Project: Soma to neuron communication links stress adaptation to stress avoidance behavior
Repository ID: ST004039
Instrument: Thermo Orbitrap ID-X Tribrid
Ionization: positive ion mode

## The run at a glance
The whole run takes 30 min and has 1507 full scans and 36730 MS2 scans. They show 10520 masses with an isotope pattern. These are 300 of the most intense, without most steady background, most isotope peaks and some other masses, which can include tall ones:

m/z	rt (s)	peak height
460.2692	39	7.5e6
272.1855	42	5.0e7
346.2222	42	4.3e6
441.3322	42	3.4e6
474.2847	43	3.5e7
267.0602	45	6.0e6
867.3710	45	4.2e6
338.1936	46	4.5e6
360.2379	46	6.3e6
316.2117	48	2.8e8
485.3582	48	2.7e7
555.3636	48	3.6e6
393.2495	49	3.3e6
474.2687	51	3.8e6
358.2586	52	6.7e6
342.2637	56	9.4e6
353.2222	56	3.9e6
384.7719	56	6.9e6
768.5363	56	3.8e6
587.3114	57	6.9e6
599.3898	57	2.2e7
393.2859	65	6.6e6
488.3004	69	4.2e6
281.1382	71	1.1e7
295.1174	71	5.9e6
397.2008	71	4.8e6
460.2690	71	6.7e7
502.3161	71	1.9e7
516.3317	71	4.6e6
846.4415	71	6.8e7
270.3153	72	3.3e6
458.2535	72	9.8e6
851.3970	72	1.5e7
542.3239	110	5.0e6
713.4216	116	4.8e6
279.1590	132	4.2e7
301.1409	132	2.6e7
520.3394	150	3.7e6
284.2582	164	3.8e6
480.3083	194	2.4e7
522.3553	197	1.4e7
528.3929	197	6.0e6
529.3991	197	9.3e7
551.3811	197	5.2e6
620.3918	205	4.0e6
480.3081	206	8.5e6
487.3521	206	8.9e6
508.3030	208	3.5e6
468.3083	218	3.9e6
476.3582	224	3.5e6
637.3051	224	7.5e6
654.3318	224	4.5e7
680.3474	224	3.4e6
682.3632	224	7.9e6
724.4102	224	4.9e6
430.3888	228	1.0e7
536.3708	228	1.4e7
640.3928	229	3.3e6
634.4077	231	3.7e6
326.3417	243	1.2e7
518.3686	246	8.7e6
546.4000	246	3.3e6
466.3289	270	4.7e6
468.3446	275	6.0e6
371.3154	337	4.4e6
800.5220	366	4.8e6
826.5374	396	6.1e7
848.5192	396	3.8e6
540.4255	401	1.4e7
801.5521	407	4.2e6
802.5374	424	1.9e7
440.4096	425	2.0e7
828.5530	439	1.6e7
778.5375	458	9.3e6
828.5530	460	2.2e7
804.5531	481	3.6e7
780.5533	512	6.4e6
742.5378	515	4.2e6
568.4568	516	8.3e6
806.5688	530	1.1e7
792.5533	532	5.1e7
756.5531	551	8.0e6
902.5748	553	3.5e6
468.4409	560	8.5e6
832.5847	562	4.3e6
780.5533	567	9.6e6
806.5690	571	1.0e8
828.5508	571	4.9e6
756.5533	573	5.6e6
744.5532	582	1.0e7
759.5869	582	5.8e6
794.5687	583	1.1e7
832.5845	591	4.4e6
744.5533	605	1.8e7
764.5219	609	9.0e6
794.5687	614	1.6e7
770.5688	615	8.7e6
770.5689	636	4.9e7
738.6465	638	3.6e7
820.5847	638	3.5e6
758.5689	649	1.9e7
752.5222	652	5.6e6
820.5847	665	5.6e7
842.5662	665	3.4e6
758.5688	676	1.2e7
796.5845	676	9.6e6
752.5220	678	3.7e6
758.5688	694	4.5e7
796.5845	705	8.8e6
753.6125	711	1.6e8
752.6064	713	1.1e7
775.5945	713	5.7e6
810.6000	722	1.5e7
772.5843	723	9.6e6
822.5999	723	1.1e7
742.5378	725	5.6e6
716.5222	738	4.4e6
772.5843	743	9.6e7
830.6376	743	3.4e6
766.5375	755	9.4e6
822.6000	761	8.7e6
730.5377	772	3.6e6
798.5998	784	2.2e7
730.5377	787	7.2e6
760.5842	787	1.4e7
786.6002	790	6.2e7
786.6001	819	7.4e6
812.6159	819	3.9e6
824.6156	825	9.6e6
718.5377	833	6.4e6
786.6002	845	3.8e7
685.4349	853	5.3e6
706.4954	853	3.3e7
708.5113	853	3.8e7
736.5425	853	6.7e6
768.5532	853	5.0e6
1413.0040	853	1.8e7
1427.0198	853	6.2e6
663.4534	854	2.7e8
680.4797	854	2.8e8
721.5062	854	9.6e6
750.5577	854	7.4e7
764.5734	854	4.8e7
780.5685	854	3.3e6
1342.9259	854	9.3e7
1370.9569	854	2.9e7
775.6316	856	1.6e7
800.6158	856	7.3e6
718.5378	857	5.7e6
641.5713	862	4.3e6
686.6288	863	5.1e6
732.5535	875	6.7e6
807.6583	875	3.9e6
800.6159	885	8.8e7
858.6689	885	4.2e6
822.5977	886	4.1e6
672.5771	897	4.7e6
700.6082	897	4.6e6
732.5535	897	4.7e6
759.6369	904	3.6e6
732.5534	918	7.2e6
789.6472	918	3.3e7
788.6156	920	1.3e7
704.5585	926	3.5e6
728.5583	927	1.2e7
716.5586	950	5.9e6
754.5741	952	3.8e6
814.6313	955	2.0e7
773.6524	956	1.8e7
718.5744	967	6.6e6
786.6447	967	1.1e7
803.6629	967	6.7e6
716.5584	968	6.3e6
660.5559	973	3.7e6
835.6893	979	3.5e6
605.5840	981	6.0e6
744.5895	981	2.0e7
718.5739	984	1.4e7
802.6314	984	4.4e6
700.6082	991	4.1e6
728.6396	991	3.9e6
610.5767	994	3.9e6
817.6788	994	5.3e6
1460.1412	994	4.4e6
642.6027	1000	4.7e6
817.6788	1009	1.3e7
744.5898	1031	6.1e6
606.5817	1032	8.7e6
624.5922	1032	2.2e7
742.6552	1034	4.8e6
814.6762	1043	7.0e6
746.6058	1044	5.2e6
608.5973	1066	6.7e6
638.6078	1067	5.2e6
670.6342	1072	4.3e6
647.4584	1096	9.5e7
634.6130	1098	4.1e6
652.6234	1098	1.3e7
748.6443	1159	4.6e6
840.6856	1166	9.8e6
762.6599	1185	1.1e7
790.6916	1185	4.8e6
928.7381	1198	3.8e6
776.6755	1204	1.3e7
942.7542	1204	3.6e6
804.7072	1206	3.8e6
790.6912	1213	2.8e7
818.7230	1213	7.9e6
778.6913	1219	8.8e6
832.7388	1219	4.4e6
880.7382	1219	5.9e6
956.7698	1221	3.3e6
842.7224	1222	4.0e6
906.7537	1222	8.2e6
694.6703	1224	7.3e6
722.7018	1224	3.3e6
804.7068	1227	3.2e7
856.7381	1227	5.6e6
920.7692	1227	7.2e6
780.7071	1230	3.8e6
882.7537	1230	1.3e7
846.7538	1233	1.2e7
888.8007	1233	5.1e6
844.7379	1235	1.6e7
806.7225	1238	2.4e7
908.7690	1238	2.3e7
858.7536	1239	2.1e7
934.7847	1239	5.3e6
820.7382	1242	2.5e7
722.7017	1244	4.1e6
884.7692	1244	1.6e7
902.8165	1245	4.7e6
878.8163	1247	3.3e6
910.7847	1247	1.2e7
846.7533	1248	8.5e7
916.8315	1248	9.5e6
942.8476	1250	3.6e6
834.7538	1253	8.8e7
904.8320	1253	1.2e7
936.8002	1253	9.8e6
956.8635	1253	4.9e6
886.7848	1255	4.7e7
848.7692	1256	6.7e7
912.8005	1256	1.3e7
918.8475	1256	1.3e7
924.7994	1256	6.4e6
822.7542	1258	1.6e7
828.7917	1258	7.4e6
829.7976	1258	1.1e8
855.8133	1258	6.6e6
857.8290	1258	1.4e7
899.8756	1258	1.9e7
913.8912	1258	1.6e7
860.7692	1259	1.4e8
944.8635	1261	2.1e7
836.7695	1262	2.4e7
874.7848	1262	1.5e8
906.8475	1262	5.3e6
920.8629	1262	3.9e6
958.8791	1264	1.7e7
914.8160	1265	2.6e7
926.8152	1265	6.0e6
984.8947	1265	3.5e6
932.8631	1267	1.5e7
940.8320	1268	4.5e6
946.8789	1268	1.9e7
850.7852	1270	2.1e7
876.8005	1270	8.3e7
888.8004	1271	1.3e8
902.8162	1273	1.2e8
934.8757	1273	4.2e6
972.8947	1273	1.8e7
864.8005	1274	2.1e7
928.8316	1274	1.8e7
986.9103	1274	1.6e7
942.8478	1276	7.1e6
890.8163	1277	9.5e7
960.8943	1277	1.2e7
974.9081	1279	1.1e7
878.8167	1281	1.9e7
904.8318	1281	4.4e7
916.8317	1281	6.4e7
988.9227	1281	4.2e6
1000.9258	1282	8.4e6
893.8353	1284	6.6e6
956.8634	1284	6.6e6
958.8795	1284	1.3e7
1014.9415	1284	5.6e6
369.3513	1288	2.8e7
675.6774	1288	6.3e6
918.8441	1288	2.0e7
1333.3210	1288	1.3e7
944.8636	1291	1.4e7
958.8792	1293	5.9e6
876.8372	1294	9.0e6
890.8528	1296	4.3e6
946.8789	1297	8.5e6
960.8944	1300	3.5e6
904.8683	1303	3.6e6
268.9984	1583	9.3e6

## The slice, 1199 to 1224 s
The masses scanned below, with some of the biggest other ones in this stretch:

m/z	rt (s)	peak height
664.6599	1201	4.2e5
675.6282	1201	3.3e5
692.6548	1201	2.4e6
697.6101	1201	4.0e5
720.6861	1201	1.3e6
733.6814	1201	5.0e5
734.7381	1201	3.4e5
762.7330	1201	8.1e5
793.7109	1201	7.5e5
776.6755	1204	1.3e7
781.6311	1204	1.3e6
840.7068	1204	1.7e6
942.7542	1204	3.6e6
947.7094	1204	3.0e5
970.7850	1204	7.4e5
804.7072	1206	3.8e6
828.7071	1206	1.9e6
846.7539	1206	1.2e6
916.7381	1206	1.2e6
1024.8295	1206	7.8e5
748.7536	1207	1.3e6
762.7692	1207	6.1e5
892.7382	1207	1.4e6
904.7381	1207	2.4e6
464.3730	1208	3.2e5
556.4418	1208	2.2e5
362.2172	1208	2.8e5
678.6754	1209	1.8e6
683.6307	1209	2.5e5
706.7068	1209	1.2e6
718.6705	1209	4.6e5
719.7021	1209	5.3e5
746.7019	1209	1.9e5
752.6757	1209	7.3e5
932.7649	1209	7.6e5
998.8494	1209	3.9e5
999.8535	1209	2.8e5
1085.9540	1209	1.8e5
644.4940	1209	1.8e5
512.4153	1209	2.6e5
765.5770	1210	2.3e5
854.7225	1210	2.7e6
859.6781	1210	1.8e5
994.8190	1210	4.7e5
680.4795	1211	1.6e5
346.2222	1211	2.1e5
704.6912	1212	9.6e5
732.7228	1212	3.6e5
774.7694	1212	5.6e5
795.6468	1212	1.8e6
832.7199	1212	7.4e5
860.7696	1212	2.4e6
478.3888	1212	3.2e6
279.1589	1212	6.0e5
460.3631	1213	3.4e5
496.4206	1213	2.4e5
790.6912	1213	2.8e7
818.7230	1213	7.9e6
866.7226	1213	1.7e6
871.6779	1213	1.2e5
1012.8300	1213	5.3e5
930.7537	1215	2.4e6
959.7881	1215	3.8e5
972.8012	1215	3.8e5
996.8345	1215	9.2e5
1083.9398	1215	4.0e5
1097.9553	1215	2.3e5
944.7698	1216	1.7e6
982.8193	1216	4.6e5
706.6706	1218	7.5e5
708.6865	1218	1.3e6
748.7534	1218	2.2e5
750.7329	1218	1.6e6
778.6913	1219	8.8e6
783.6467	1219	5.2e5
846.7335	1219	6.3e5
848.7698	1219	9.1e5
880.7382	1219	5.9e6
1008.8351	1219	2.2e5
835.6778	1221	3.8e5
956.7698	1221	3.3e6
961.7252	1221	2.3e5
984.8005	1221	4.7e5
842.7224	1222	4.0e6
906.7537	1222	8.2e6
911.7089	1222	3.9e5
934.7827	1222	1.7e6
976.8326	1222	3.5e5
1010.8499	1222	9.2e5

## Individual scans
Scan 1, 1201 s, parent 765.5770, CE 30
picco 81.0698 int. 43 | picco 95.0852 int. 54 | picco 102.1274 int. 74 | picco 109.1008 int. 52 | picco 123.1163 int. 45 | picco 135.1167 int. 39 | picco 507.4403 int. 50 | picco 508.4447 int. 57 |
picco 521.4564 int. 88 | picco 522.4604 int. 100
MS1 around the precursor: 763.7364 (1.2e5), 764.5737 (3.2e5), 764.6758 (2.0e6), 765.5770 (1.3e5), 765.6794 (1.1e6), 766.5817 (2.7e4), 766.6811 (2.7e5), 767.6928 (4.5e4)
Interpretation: Small ions: 135.1167 C10H15+, 123.1163 C9H15+, 109.1008 C8H13+, 102.1274 C6H16N+, 95.0852 C7H11+, 81.0698 C6H9+. No formula scored well. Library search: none. The spectrum may be mixed.

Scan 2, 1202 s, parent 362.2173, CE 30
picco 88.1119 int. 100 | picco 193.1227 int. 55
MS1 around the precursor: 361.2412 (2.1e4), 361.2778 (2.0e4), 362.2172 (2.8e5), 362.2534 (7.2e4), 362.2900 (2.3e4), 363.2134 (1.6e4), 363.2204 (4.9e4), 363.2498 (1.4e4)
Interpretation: Tentative composition C17H32NO7+. This scan alone may not settle the call.
Peaks: 88.1119: C5H14N+; 193.1227: C12H17O2+

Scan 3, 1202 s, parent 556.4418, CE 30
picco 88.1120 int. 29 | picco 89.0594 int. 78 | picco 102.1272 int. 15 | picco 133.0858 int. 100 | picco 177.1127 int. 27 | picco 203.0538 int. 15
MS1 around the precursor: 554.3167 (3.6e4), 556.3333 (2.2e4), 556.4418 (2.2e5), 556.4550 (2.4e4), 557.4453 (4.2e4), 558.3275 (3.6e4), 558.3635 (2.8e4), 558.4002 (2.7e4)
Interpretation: Ion formula C28H62NO9+; adduct and structure open. Class: Organooxygen compounds.
Peaks: 89.0594: C4H9O2+; 133.0858: C6H13O3+; 177.1127: C8H17O4+; 203.0538: C8H11O6+

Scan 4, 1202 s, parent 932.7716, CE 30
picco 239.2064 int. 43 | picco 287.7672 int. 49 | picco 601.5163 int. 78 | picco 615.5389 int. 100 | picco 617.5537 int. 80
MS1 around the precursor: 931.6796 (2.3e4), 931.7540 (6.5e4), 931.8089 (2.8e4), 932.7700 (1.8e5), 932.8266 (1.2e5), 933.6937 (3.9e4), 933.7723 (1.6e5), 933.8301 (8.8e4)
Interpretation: Tentative composition C60H102NO6+. This scan alone may not settle the call.

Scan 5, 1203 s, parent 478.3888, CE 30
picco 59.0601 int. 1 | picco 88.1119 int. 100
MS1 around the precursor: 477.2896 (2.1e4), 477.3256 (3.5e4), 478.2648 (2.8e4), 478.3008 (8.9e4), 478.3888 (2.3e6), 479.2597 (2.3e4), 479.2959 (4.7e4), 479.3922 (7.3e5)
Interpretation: Ion formula C29H52NO4+; adduct and structure open.
Peaks: 88.1119: C5H14N+

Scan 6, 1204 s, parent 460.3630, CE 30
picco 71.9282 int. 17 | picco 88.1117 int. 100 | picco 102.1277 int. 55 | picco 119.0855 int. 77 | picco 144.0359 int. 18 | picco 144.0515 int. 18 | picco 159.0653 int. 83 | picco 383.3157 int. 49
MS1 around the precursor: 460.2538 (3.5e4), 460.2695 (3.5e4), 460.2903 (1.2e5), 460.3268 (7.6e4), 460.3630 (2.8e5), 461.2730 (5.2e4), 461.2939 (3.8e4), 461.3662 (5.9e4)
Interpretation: Ion formula C25H50NO6+; adduct and structure open.
Peaks: 119.0855: C9H11+; 159.0653: C7H11O4+; 383.3157: C23H43O4+ loss of C2H7NO2

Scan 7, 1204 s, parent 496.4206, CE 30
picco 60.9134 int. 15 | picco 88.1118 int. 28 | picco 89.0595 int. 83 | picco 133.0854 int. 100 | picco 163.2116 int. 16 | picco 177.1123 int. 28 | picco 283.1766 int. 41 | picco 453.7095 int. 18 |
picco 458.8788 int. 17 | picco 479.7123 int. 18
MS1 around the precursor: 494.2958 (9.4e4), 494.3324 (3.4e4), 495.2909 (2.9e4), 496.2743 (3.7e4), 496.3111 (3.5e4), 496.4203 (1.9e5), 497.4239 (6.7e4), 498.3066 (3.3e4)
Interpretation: Ion formula C26H58NO7+; adduct and structure open.

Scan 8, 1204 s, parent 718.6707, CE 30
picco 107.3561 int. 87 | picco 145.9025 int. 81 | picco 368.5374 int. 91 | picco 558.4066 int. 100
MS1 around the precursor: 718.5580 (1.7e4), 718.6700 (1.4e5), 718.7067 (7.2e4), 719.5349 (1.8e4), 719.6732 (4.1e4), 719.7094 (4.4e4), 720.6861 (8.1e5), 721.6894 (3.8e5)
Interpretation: Ion formula C46H88NO4+; adduct and structure open. This scan alone may not settle the call. Much of the strong signal is not assigned to this ion.

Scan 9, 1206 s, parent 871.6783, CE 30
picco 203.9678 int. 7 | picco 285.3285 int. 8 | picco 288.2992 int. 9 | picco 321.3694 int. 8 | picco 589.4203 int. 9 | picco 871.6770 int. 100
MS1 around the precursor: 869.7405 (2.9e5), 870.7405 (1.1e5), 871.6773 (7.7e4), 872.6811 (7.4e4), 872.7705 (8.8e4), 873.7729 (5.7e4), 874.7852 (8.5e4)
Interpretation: Ion formula C55H92NaO6+; adduct and structure open. This ion alone may not settle the call.

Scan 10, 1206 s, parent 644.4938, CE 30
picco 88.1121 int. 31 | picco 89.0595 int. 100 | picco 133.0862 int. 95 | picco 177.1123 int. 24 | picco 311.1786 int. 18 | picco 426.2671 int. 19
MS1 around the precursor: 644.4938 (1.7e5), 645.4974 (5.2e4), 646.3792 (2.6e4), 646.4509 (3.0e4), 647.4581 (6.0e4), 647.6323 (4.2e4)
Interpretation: Ion formula C32H70NO11+; adduct and structure open. Class: Organooxygen compounds.
Peaks: 89.0595: C4H9O2+; 133.0862: C6H13O3+; 177.1123: C8H17O4+

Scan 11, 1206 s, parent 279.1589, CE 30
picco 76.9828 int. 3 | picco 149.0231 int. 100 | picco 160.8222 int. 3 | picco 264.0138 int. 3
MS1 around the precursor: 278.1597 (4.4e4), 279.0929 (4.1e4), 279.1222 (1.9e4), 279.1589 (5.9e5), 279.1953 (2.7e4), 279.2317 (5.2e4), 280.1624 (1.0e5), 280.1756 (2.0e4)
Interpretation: Ion formula C16H23O4+; adduct and structure open. Class: Benzene and substituted derivatives.
Structure candidates for C16H22O4 [M+H]+, most likely first: Diisobutyl phthalate, CC(C)COC(=O)c1ccccc1C(=O)OCC(C)C: 26%; Dibutyl phthalate, CCCCOC(=O)c1ccccc1C(=O)OCCCC: 7%; Octyl hydrogen phthalate, CCCCCCCCOC(=O)c1ccccc1C(=O)O: 5%; not listed: 62%
Peaks: 149.0231: C8H5O3+ loss of C8H18O

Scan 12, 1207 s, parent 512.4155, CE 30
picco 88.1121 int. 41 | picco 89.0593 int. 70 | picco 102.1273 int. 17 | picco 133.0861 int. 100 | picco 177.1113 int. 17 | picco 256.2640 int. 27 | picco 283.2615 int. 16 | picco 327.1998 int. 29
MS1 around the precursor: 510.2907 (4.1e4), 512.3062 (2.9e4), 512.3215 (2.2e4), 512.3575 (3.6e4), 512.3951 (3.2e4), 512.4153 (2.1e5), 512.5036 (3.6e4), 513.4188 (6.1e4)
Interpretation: Ion formula C26H58NO8+; adduct and structure open. Class: Organooxygen compounds.
Peaks: 89.0593: C4H9O2+; 133.0861: C6H13O3+; 177.1113: C8H17O4+; 256.2640: C16H34NO+; 327.1998: C14H31O8+ loss of C12H27N

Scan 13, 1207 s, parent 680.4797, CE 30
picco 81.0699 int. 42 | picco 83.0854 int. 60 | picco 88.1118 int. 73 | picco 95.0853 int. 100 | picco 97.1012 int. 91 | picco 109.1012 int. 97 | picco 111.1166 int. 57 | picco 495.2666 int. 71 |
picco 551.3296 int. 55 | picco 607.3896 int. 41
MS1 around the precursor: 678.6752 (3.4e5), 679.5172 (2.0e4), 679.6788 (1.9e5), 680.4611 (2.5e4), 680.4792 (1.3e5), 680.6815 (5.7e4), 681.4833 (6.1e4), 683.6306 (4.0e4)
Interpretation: Ion formula C42H67NO4P+; adduct and structure open. This ion alone may not settle the call.
Peaks: 81.0699: C6H9+; 83.0854: C6H11+; 95.0853: C7H11+; 97.1012: C7H13+; 109.1012: C8H13+; 111.1166: C8H15+; 607.3896: C38H56O4P+ loss of C4H11N

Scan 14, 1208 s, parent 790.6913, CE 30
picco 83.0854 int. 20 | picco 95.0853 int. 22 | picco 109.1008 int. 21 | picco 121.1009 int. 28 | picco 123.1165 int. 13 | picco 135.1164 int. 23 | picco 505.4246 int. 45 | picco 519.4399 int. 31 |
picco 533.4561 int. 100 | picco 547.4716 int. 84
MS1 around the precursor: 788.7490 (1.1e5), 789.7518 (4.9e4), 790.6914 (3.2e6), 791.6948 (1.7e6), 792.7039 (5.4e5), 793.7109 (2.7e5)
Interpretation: Lipid: TG 46:3 (C49H88O6, [M+NH4]+).
Peaks: 83.0854: C6H11+; 95.0853: C7H11+; 109.1008: C8H13+; 121.1009: C9H13+; 123.1165: C9H15+; 135.1164: C10H15+; 505.4246: C32H57O4+; 519.4399: C33H59O4+; 533.4561: C34H61O4+; 547.4716: C35H63O4+

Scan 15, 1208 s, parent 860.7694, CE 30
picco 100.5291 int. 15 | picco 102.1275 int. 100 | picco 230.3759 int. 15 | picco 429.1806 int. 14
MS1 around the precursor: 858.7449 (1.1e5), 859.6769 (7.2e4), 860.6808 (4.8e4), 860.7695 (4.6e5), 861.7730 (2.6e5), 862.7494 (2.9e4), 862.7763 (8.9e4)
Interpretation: Ion formula C54H102NO6+; adduct and structure open. This scan alone may not settle the call.

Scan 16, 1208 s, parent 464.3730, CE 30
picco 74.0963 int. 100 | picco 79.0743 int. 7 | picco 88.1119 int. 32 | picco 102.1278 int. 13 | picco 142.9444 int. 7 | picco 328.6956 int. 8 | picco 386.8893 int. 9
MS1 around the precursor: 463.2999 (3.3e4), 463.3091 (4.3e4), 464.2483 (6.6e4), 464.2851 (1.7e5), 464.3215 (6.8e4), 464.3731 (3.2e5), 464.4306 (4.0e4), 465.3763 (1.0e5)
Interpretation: Ion formula C28H50NO4+; adduct and structure open.
Peaks: 74.0963: C4H12N+; 88.1119: C5H14N+; 102.1278: C6H16N+

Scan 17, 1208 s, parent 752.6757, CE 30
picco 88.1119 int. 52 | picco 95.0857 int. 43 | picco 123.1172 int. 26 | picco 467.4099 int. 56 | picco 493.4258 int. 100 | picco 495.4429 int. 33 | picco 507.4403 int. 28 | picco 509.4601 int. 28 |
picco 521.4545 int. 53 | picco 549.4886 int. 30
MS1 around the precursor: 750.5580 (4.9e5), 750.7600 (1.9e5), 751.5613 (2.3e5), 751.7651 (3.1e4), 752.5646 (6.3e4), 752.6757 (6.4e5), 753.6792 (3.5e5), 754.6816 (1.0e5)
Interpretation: Ion formula C46H90NO6+; adduct and structure open. Class: Glycerolipids.
Peaks: 95.0857: C7H11+; 123.1172: C9H15+; 467.4099: C29H55O4+; 507.4403: C32H59O4+; 521.4545: C33H61O4+

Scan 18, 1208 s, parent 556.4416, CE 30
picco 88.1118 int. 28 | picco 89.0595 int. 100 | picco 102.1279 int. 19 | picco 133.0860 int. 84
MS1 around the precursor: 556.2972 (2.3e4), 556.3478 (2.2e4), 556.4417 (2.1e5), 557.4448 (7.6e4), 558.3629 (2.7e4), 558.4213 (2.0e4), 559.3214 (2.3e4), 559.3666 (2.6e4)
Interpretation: Ion formula C28H62NO9+; adduct and structure open. Class: Organooxygen compounds.
Peaks: 89.0595: C4H9O2+; 133.0860: C6H13O3+

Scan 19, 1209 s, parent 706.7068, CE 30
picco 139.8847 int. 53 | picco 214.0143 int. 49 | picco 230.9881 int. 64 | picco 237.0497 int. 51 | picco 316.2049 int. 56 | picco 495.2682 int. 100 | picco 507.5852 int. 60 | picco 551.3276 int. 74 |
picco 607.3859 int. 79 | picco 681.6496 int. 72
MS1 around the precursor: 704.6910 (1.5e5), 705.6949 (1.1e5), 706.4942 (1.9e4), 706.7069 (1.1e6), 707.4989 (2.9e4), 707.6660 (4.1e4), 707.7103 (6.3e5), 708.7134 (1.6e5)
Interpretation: Tentative composition C46H92NO3+. This scan alone may not settle the call. Much of the strong signal is not assigned to this ion.

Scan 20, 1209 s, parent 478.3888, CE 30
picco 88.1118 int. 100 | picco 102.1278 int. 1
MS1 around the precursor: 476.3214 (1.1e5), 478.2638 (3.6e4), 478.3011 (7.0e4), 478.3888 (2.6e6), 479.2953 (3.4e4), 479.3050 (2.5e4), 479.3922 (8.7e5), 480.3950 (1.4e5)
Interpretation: Ion formula C29H52NO4+; adduct and structure open.
Peaks: 88.1118: C5H14N+

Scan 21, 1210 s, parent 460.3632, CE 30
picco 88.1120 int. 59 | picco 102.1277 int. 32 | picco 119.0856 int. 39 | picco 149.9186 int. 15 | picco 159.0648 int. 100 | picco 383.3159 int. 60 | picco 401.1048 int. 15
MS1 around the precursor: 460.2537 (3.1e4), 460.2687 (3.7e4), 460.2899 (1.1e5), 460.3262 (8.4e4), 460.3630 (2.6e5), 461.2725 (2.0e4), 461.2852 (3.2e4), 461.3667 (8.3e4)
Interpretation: Ion formula C25H50NO6+; adduct and structure open.
Peaks: 119.0856: C9H11+; 159.0648: C7H11O4+; 383.3159: C23H43O4+ loss of C2H7NO2

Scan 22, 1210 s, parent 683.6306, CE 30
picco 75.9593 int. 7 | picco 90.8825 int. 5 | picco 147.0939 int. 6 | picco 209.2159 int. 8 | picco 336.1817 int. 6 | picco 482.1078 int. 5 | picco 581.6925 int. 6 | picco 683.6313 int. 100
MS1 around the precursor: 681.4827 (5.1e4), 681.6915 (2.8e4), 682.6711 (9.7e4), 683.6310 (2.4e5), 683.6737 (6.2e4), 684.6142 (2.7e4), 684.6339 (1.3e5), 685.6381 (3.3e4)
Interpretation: Ion formula C44H84NaO3+; adduct and structure open. This ion alone may not settle the call.

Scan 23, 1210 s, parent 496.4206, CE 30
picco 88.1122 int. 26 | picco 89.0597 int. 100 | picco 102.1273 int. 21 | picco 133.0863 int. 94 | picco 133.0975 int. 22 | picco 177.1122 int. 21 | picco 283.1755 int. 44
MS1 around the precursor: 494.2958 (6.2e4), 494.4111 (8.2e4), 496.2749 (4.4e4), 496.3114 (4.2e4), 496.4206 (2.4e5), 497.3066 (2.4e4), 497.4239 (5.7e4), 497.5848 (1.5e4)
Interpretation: Ion formula C26H58NO7+; adduct and structure open.
Peaks: 283.1755: C12H27O7+

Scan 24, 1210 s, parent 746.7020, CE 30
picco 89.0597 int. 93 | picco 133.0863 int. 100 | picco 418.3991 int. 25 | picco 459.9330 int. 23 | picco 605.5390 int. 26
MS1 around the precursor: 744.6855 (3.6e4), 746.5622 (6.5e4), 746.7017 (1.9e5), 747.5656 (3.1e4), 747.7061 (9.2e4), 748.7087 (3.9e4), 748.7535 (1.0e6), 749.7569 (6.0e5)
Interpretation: Tentative composition C46H93NNaO4+. This ion alone may not settle the call.

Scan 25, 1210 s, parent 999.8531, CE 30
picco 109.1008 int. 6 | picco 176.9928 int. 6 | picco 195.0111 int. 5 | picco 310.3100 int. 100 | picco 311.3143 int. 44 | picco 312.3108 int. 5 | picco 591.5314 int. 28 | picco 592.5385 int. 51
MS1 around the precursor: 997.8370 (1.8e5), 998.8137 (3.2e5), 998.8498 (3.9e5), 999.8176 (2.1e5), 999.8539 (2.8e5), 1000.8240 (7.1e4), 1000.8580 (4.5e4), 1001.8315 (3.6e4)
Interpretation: Tentative composition C59H117NO8P+. The selected precursor is its M+1 isotope peak.

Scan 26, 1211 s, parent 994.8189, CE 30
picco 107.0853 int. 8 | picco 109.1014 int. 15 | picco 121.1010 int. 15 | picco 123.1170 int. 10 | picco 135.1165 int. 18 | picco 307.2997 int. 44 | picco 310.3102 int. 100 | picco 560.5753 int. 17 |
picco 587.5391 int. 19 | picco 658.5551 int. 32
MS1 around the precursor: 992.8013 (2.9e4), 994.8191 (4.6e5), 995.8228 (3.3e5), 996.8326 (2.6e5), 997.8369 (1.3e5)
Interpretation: Likely formula C59H112NO8P ([M+H]+, ion C59H113NO8P+). Class: Glycerophospholipids.
Peaks: 107.0853: C8H11+; 109.1014: C8H13+; 121.1010: C9H13+; 123.1170: C9H15+; 135.1165: C10H15+; 307.2997: C21H39O+; 310.3102: C20H40NO+; 560.5753: C38H74NO+; 587.5391: C39H71O3+

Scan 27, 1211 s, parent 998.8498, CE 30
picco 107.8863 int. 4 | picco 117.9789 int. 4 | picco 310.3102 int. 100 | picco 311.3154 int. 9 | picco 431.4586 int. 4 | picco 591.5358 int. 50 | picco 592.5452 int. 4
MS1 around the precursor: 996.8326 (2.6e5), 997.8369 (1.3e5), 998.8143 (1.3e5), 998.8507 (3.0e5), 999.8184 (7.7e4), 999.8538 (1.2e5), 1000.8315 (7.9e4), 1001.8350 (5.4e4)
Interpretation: Tentative composition C59H117NO8P+.
Structure candidates for C59H116NO8P [M+H]+, most likely first: CCCCCCC=CCCCCCCCCCC(=O)OC(COCCCCCCCCCCCCCCCCCC)COP(=O)(O)OCCNC(=O)CCCCCCCCCCCCCCCCC: 10%; not listed: 90%
Peaks: 310.3102: C20H40NO+

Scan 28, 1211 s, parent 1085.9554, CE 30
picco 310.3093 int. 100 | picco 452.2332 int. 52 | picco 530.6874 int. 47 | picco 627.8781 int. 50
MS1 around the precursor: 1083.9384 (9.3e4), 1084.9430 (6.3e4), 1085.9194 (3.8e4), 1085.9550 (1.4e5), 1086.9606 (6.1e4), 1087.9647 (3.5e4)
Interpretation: Tentative composition C64H130N2O8P+.

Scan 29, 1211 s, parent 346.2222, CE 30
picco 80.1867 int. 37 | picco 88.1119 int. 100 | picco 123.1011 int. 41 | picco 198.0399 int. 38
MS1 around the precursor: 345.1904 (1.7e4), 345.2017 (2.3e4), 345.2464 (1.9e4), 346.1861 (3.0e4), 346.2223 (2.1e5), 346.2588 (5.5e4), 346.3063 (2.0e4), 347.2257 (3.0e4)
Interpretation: Tentative composition C17H32NO6+. This scan alone may not settle the call. Much of the strong signal is not assigned to this ion.

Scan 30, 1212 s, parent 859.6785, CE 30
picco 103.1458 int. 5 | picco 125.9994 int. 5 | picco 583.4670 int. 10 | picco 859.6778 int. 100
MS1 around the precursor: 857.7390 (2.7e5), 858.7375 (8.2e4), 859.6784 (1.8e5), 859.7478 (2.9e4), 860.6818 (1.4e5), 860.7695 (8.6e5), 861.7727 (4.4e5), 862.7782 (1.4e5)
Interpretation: Tentative composition C54H92NaO6+. This scan alone may not settle the call.

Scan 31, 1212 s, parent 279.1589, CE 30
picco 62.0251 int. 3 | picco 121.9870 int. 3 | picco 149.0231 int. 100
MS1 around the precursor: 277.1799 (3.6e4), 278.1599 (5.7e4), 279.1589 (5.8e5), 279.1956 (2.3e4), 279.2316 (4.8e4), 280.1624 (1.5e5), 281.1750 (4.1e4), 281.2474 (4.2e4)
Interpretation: Ion formula C16H23O4+; adduct and structure open. Class: Benzene and substituted derivatives.
Structure candidates for C16H22O4 [M+H]+, most likely first: Dibutyl phthalate, CCCCOC(=O)c1ccccc1C(=O)OCCCC: 26%; Octyl hydrogen phthalate, CCCCCCCCOC(=O)c1ccccc1C(=O)O: 6%; Diisobutyl phthalate, CC(C)COC(=O)c1ccccc1C(=O)OCC(C)C: 6%; not listed: 62%
Peaks: 149.0231: C8H5O3+ loss of C8H18O

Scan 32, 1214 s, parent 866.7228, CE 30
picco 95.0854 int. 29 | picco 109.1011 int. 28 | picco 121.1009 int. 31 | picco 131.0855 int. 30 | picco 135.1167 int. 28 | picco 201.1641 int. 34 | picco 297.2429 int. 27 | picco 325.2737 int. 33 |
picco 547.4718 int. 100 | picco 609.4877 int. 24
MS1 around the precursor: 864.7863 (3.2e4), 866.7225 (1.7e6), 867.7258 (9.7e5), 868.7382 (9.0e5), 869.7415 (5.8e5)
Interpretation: Level 3: TG 52:7 | C55H92O6 | [M+NH4]+.
Peaks: 95.0854: C7H11+; 109.1011: C8H13+; 121.1009: C9H13+; 131.0855: C10H11+; 135.1167: C10H15+; 201.1641: C15H21+; 325.2737: C20H37O3+; 547.4718: C35H63O4+; 609.4877: C40H65O4+

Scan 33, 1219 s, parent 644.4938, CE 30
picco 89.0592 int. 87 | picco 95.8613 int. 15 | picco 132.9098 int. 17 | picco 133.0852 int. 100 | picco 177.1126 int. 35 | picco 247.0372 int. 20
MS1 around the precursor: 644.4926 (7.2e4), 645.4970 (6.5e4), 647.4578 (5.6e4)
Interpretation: Small ions: 133.0852 C6H13O3+, 89.0592 C4H9O2+. No formula scored well. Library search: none.

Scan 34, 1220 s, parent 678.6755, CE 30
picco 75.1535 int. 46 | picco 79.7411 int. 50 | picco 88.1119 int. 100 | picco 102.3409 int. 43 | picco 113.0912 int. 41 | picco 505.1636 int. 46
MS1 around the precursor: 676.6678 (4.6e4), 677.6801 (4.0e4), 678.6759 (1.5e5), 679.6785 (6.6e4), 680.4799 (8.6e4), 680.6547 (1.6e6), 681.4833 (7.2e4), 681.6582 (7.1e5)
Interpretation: Tentative composition C44H88NO3+. Much of the strong signal is not assigned to this ion.

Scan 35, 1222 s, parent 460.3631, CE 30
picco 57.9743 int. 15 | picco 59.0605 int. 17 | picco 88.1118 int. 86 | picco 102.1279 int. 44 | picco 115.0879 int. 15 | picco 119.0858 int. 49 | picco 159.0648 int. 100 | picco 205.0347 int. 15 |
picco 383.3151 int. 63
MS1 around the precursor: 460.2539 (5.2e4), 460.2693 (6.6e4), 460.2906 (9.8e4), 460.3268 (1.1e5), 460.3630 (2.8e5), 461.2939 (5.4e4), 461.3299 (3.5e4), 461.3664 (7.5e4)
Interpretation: Ion formula C25H50NO6+; adduct and structure open.
Peaks: 119.0858: C9H11+; 159.0648: C7H11O4+; 383.3151: C23H43O4+ loss of C2H7NO2

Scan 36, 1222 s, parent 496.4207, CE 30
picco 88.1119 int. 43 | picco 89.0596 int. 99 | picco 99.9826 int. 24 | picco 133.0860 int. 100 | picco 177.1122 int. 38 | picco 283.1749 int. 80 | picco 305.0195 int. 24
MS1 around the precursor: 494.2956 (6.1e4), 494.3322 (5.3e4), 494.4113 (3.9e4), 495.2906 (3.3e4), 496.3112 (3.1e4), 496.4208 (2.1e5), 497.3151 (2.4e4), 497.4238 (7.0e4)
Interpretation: Ion formula C26H58NO7+; adduct and structure open.
Peaks: 283.1749: C12H27O7+

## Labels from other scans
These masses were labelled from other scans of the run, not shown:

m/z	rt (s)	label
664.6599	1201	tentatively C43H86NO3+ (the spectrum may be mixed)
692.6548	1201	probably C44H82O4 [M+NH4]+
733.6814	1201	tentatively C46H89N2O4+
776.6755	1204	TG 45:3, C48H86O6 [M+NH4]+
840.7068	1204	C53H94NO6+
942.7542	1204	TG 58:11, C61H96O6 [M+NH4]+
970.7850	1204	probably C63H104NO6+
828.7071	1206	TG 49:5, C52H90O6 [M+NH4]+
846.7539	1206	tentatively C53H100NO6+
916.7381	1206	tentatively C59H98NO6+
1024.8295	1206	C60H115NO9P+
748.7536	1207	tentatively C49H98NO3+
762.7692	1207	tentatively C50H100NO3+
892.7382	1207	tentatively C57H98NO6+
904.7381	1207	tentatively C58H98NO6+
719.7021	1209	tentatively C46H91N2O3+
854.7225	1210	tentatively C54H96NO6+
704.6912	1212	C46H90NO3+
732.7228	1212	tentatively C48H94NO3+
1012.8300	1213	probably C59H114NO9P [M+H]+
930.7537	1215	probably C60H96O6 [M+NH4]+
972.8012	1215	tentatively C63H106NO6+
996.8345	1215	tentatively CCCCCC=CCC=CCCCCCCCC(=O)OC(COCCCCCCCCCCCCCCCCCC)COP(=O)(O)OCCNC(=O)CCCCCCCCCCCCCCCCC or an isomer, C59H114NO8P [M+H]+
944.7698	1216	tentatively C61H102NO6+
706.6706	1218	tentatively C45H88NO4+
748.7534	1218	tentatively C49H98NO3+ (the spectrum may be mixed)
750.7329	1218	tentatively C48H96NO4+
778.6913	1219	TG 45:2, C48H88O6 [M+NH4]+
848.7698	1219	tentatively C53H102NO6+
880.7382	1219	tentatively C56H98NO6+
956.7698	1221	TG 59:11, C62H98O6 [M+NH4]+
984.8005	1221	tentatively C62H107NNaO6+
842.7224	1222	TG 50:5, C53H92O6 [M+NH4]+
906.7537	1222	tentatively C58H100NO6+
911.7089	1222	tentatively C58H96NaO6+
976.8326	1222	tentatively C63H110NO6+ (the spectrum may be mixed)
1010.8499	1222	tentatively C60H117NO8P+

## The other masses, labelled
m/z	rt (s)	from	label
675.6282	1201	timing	probably [M+H]+ of the molecule that gives 692.6548 (C44H82O4)
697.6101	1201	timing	probably [M+Na]+ of the molecule that gives 692.6548 (C44H82O4)
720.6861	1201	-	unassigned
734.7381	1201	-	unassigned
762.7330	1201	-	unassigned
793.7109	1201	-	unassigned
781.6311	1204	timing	probably [M+Na]+ of the molecule that gives 776.6755 (TG 45:3)
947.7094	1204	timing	probably [M+Na]+ of the molecule that gives 942.7542 (TG 58:11)
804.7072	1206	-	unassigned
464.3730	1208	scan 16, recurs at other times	C28H50NO4+ (perhaps background, or a peak's tail)
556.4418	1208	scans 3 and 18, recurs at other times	C28H62NO9+ (perhaps background, or a peak's tail)
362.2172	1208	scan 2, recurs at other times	tentatively C17H32NO7+ (perhaps background, or a peak's tail)
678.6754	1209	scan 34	tentatively C44H88NO3+ (the spectrum may be mixed)
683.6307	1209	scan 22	probably C44H84NaO3+
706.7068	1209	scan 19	tentatively C46H92NO3+ (the spectrum may be mixed)
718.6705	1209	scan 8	probably C46H88NO4+ (the spectrum may be mixed)
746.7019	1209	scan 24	tentatively C46H93NNaO4+
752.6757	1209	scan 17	C46H90NO6+
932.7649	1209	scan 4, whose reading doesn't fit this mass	unassigned
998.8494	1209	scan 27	tentatively C59H117NO8P+
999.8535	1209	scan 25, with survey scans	probably an isotope peak of 998.8494
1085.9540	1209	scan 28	tentatively C64H130N2O8P+
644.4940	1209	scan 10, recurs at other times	C32H70NO11+ (perhaps background, or a peak's tail)
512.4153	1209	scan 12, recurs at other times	C26H58NO8+ (perhaps background, or a peak's tail)
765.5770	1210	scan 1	unassigned
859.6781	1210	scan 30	tentatively C54H92NaO6+
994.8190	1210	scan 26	probably C59H112NO8P [M+H]+
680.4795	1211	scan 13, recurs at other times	probably C42H67NO4P+ (perhaps background, or a peak's tail)
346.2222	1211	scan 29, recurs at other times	tentatively C17H32NO6+ (the spectrum may be mixed) (perhaps background, or a peak's tail)
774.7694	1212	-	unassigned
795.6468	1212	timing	probably [M+Na]+ of the molecule that gives 790.6912 (TG 46:3)
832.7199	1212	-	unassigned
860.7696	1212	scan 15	probably C54H102NO6+
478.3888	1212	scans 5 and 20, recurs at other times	C29H52NO4+ (perhaps background, or a peak's tail)
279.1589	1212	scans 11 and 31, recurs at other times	C16H23O4+ (perhaps background, or a peak's tail)
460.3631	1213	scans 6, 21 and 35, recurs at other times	C25H50NO6+ (perhaps background, or a peak's tail)
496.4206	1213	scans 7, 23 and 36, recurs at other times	C26H58NO7+ (perhaps background, or a peak's tail)
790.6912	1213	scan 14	TG 46:3, C49H88O6 [M+NH4]+
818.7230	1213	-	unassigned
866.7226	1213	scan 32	TG 52:7, C55H92O6 [M+NH4]+
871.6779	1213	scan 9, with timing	probably [M+Na]+ of the molecule that gives 866.7226 (TG 52:7)
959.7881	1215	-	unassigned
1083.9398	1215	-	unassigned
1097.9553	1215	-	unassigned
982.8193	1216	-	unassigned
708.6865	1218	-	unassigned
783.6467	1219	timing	probably [M+Na]+ of the molecule that gives 778.6913 (TG 45:2)
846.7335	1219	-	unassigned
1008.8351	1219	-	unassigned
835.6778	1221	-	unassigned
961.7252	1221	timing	probably [M+Na]+ of the molecule that gives 956.7698 (TG 59:11)
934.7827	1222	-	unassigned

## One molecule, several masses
- At 1201 s, 3 masses probably come from one molecule, C44H82O4: 692.6548 [M+NH4]+, 675.6282 [M+H]+ and 697.6101 [M+Na]+.
- At 1204 s, 2 masses probably come from one molecule, TG 45:3 (C48H86O6): 776.6755 [M+NH4]+ and 781.6311 [M+Na]+.
- At 1204 s, 2 masses probably come from one molecule, TG 58:11 (C61H96O6): 942.7542 [M+NH4]+ and 947.7094 [M+Na]+.
- At 1213 s, 2 masses probably come from one molecule, TG 46:3 (C49H88O6): 790.6912 [M+NH4]+ and 795.6468 [M+Na]+.
- At 1213 s, 2 masses probably come from one molecule, TG 52:7 (C55H92O6): 866.7226 [M+NH4]+ and 871.6779 [M+Na]+.
- At 1219 s, 2 masses probably come from one molecule, TG 45:2 (C48H88O6): 778.6913 [M+NH4]+ and 783.6467 [M+Na]+.
- At 1221 s, 2 masses probably come from one molecule, TG 59:11 (C62H98O6): 956.7698 [M+NH4]+ and 961.7252 [M+Na]+.